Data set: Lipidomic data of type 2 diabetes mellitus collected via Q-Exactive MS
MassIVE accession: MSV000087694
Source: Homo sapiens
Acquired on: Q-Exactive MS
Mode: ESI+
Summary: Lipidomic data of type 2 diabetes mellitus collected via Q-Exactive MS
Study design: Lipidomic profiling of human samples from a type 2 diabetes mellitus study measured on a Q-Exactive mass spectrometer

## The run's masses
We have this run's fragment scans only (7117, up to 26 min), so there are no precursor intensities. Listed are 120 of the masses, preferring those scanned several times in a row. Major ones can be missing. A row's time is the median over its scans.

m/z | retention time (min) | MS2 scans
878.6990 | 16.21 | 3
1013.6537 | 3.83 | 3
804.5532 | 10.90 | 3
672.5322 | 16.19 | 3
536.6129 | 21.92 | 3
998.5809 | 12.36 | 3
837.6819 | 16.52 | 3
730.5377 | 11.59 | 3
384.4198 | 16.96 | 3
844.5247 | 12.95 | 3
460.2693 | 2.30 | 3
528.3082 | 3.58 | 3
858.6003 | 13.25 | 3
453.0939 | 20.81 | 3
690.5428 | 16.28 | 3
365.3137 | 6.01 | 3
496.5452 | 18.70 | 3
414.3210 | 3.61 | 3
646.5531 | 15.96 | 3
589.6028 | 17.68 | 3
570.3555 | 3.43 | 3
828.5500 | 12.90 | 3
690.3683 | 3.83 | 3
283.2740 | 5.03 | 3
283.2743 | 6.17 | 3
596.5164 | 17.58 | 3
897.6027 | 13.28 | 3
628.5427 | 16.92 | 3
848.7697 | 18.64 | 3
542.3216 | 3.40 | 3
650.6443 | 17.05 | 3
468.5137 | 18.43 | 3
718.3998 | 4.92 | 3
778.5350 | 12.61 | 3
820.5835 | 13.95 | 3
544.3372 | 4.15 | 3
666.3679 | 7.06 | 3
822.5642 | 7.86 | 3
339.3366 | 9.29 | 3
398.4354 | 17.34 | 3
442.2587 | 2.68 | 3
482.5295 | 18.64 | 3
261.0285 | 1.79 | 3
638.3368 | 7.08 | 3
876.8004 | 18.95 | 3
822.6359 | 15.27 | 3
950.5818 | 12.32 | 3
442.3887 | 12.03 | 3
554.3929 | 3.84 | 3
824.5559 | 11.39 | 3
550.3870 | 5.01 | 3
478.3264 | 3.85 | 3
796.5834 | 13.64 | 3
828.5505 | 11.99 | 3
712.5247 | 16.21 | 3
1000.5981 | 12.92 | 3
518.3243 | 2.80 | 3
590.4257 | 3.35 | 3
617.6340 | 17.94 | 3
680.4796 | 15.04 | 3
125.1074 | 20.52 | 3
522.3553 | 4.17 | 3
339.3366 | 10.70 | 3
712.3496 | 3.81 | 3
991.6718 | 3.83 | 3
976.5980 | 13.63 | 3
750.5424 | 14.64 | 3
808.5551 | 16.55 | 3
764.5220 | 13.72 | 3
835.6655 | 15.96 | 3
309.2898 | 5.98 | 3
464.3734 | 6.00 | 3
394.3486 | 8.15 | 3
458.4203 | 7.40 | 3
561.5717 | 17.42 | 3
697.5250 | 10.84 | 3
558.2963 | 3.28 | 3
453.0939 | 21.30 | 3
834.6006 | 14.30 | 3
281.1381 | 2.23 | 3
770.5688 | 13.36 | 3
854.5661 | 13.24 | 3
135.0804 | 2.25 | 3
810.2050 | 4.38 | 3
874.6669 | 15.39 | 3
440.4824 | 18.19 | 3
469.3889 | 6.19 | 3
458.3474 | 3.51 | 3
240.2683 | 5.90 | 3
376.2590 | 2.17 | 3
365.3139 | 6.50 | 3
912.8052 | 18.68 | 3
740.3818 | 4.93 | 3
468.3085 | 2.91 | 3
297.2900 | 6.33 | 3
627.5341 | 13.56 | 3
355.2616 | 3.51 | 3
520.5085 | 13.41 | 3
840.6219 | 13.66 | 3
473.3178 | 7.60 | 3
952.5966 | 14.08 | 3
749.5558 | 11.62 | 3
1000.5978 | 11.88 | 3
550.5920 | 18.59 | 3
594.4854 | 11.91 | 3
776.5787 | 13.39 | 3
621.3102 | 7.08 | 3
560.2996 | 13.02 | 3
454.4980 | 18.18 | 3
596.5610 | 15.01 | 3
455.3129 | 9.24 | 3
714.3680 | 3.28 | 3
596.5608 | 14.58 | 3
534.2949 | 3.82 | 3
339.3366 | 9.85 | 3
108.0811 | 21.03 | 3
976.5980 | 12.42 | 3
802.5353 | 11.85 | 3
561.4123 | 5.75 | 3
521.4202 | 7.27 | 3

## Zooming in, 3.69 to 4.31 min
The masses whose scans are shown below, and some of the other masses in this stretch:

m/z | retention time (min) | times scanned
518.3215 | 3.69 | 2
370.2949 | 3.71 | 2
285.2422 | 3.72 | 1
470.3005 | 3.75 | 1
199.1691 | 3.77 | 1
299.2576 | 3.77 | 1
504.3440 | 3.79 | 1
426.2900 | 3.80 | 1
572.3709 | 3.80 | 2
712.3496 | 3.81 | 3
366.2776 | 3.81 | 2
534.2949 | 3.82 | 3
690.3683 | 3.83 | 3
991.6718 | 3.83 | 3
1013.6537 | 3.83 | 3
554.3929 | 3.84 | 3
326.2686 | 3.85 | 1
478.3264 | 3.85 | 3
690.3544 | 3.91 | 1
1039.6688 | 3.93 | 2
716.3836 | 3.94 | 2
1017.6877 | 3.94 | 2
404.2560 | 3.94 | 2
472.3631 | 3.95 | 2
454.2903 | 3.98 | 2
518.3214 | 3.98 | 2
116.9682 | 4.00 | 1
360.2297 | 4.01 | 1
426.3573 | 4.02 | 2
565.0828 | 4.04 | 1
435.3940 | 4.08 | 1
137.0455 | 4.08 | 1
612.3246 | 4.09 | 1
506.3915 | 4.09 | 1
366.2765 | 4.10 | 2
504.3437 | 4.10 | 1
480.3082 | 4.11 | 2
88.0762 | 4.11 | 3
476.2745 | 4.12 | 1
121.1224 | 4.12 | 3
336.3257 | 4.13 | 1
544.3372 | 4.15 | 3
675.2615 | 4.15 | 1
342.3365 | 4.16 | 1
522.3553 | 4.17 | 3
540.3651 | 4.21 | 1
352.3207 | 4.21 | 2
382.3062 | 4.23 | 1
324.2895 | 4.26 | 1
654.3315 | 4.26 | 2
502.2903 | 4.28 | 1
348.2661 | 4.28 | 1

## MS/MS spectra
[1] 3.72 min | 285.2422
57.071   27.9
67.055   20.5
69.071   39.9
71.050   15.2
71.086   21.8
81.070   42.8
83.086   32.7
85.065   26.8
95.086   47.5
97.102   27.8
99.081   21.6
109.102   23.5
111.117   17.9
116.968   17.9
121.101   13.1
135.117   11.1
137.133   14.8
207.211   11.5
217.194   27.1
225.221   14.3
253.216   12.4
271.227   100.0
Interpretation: Likely formula C17H32O3 ([M+H]+, ion C17H33O3+).
Structure candidates for C17H32O3 [M+H]+, most likely first: methyl 12-oxohexadecanoate, CCCCC(=O)CCCCCCCCCCC(=O)OC 0.10; methyl 11-oxohexadecanoate, CCCCCC(=O)CCCCCCCCCC(=O)OC 0.03; something else 0.87

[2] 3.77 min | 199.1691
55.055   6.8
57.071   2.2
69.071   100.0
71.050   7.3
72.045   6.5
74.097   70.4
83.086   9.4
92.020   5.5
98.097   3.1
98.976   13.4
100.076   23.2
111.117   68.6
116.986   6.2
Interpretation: Likely formula C12H22O2 ([M+H]+, ion C12H23O2+).

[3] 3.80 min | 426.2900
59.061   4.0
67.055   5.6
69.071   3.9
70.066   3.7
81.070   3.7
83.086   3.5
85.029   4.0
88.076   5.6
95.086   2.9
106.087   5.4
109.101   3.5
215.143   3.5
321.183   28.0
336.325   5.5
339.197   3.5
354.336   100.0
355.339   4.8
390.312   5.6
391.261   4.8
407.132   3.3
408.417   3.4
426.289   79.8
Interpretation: Small ions: 106.087 C4H12NO2+, 88.076 C4H10NO+, 67.055 C5H7+. No confident formula. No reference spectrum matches.

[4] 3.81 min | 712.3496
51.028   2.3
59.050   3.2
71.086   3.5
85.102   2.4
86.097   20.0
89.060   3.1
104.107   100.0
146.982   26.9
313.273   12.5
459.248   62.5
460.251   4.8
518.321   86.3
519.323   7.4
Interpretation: Small ions: 104.107 C5H14NO+, 86.097 C5H12N+. No confident formula. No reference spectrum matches.

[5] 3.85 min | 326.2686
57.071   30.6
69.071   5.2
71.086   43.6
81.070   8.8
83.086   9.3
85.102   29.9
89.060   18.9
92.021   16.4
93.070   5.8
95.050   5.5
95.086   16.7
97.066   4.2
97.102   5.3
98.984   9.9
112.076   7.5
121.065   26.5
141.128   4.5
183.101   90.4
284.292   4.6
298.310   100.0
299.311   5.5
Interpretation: Ion formula probably C19H36NO3+. A better scan would help confirm this.

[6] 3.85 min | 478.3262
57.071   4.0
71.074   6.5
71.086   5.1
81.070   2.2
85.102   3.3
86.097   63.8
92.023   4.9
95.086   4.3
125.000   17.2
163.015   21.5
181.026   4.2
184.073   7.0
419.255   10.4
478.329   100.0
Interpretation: Mass differences fit C3H9N to 419.255. Small ions: 95.086 C7H11+, 86.097 C5H12N+, 85.102 C6H13+, 71.086 C5H11+. No confident formula. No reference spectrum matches.

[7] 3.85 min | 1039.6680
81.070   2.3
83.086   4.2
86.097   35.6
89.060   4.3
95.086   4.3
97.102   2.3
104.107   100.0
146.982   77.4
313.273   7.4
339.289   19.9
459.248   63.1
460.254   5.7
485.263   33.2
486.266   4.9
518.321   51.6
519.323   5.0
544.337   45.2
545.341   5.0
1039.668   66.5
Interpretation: Small ions: 104.107 C5H14NO+, 86.097 C5H12N+. No confident formula. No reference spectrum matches.

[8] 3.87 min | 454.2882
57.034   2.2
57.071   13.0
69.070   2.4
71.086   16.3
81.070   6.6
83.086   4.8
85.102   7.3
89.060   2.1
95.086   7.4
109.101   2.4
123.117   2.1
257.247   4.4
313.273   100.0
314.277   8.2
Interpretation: Small ions: 95.086 C7H11+, 85.102 C6H13+, 81.070 C6H9+, 71.086 C5H11+. No confident formula. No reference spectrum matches.

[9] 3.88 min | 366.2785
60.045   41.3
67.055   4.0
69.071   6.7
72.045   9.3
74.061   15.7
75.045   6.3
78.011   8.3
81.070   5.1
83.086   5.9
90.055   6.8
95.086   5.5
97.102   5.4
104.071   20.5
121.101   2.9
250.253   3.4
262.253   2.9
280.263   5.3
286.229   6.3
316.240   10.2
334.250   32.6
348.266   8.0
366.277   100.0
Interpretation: Small ions: 104.071 C4H10NO2+, 90.055 C3H8NO2+, 74.061 C3H8NO+, 72.045 C3H6NO+, 69.071 C5H9+. No confident formula. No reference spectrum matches.

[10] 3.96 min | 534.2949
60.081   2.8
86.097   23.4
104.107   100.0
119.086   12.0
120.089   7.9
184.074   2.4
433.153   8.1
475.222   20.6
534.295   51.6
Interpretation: Mass differences fit C3H9N to 475.222. Likely the lipid LPC 16:0 (C24H50NO7P, [M+K]+).

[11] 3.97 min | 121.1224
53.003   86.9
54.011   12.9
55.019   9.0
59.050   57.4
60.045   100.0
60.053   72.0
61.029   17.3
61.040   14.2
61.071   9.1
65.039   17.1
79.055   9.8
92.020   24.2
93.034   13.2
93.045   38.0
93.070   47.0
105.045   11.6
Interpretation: No confident formula. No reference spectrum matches.

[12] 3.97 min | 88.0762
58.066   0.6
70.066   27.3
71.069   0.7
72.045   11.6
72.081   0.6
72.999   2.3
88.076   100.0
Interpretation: Mass differences fit H2O to 70.066. Small ions: 72.045 C3H6NO+, 70.066 C4H8N+. No confident formula. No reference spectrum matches.

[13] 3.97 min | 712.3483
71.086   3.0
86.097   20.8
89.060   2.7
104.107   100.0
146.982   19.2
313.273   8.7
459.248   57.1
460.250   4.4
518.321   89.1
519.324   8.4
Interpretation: Small ions: 104.107 C5H14NO+, 86.097 C5H12N+. No confident formula. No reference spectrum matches.

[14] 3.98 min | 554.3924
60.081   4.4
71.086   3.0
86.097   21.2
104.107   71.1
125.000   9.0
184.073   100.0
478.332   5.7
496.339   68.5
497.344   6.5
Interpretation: Likely formula C26H53N2O7P ([M+NH4]+, ion C26H57N3O7P+).

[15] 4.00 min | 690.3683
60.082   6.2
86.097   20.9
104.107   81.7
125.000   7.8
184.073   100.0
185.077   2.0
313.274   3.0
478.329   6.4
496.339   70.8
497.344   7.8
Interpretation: Small ions: 104.107 C5H14NO+, 86.097 C5H12N+. No confident formula. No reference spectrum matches.

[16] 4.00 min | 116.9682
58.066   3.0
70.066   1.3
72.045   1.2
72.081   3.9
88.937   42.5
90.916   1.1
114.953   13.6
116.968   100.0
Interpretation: Likely inorganic or metal-containing ion.

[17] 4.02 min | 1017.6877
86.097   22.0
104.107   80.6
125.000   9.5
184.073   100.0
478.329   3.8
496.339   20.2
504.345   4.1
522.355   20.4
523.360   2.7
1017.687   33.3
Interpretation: Small ions: 104.107 C5H14NO+, 86.097 C5H12N+. No confident formula. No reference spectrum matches.

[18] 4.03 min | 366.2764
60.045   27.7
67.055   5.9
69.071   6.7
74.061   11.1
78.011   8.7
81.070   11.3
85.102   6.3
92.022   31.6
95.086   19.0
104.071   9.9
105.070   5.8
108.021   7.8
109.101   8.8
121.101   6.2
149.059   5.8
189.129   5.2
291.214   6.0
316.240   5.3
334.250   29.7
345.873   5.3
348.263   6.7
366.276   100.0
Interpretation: Mass differences fit CH4O to 334.250. Ion formula probably C19H41ClNO3+. A better scan would help confirm this.

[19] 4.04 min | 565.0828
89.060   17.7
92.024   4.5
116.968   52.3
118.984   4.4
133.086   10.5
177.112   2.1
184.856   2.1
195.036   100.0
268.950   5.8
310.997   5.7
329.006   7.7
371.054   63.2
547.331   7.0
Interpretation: Small ions: 133.086 C6H13O3+, 89.060 C4H9O2+. No confident formula. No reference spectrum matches.

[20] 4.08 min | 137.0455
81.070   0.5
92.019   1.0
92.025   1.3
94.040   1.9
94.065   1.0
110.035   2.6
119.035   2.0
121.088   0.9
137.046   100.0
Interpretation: Likely formula C5H4N4O ([M+H]+, ion C5H5N4O+).

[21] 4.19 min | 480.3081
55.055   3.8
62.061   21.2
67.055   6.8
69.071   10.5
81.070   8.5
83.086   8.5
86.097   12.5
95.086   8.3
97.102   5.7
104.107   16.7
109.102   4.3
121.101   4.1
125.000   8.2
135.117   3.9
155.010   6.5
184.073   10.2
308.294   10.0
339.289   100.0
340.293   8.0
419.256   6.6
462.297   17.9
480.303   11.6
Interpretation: The ion is C23H47NO7P+.

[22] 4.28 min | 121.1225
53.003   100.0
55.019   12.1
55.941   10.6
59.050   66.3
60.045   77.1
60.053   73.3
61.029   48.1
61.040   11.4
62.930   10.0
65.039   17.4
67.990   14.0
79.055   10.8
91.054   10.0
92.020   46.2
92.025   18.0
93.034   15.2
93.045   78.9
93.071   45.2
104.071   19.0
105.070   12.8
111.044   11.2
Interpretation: No confident formula. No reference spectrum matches.

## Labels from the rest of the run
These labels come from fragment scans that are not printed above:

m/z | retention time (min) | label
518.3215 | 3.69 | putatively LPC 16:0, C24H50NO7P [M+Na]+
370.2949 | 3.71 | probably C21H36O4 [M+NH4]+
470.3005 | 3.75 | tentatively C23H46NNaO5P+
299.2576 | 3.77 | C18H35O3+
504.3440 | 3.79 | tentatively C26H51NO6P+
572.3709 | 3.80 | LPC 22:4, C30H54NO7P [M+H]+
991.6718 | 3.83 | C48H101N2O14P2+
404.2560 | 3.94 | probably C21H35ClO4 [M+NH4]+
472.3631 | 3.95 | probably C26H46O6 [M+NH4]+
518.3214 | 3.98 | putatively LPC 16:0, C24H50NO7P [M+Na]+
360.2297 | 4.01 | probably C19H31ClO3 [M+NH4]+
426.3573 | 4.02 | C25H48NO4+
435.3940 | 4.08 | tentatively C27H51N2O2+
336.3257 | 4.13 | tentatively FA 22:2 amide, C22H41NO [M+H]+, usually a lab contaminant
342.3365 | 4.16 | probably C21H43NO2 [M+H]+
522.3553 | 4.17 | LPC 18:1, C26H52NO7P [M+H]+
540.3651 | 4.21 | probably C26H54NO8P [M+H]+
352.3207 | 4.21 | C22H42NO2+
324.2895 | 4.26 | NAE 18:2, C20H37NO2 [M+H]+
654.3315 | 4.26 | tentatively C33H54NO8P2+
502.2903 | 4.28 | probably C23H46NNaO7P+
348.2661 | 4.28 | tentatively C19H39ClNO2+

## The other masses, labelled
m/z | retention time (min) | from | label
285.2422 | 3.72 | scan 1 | probably C17H32O3 [M+H]+
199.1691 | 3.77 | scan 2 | probably C12H22O2 [M+H]+
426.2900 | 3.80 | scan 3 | no label
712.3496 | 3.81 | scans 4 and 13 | no label
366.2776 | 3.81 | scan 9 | no label
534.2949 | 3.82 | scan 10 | likely LPC 16:0, C24H50NO7P [M+K]+
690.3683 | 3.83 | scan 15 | no label
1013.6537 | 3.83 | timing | probably [2M+Na]+ of the molecule that gives 534.2949 (likely LPC 16:0)
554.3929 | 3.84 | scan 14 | probably C26H53N2O7P [M+NH4]+
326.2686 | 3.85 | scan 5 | tentatively C19H36NO3+
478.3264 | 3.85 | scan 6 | no label
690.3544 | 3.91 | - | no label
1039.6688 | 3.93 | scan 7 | no label
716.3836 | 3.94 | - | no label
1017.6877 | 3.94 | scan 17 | no label
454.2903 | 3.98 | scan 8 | no label
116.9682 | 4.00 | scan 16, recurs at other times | probably an inorganic or metal-containing ion (perhaps background, or a peak's tail)
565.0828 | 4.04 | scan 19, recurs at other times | no label (perhaps background, or a peak's tail)
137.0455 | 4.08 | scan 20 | probably C5H4N4O [M+H]+
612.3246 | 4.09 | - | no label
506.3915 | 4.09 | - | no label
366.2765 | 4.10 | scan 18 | tentatively C19H41ClNO3+
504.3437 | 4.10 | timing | probably [M+H-H2O]+ of the molecule that gives 522.3553 (LPC 18:1)
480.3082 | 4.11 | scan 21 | probably C23H47NO7P+
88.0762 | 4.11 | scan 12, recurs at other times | no label (perhaps background, or a peak's tail)
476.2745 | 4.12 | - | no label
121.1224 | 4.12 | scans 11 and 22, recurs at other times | no label (perhaps background, or a peak's tail)
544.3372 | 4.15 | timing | probably [M+Na]+ of the molecule that gives 522.3553 (LPC 18:1)
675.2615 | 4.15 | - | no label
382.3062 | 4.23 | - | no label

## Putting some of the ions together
- At 3.82 min, 2 masses probably come from one molecule, likely LPC 16:0 (C24H50NO7P): 534.2949 [M+K]+ and 1013.6537 [2M+Na]+.
- At 4.17 min, 3 masses probably come from one molecule, LPC 18:1 (C26H52NO7P): 522.3553 [M+H]+, 544.3372 [M+Na]+ and 504.3437 [M+H-H2O]+.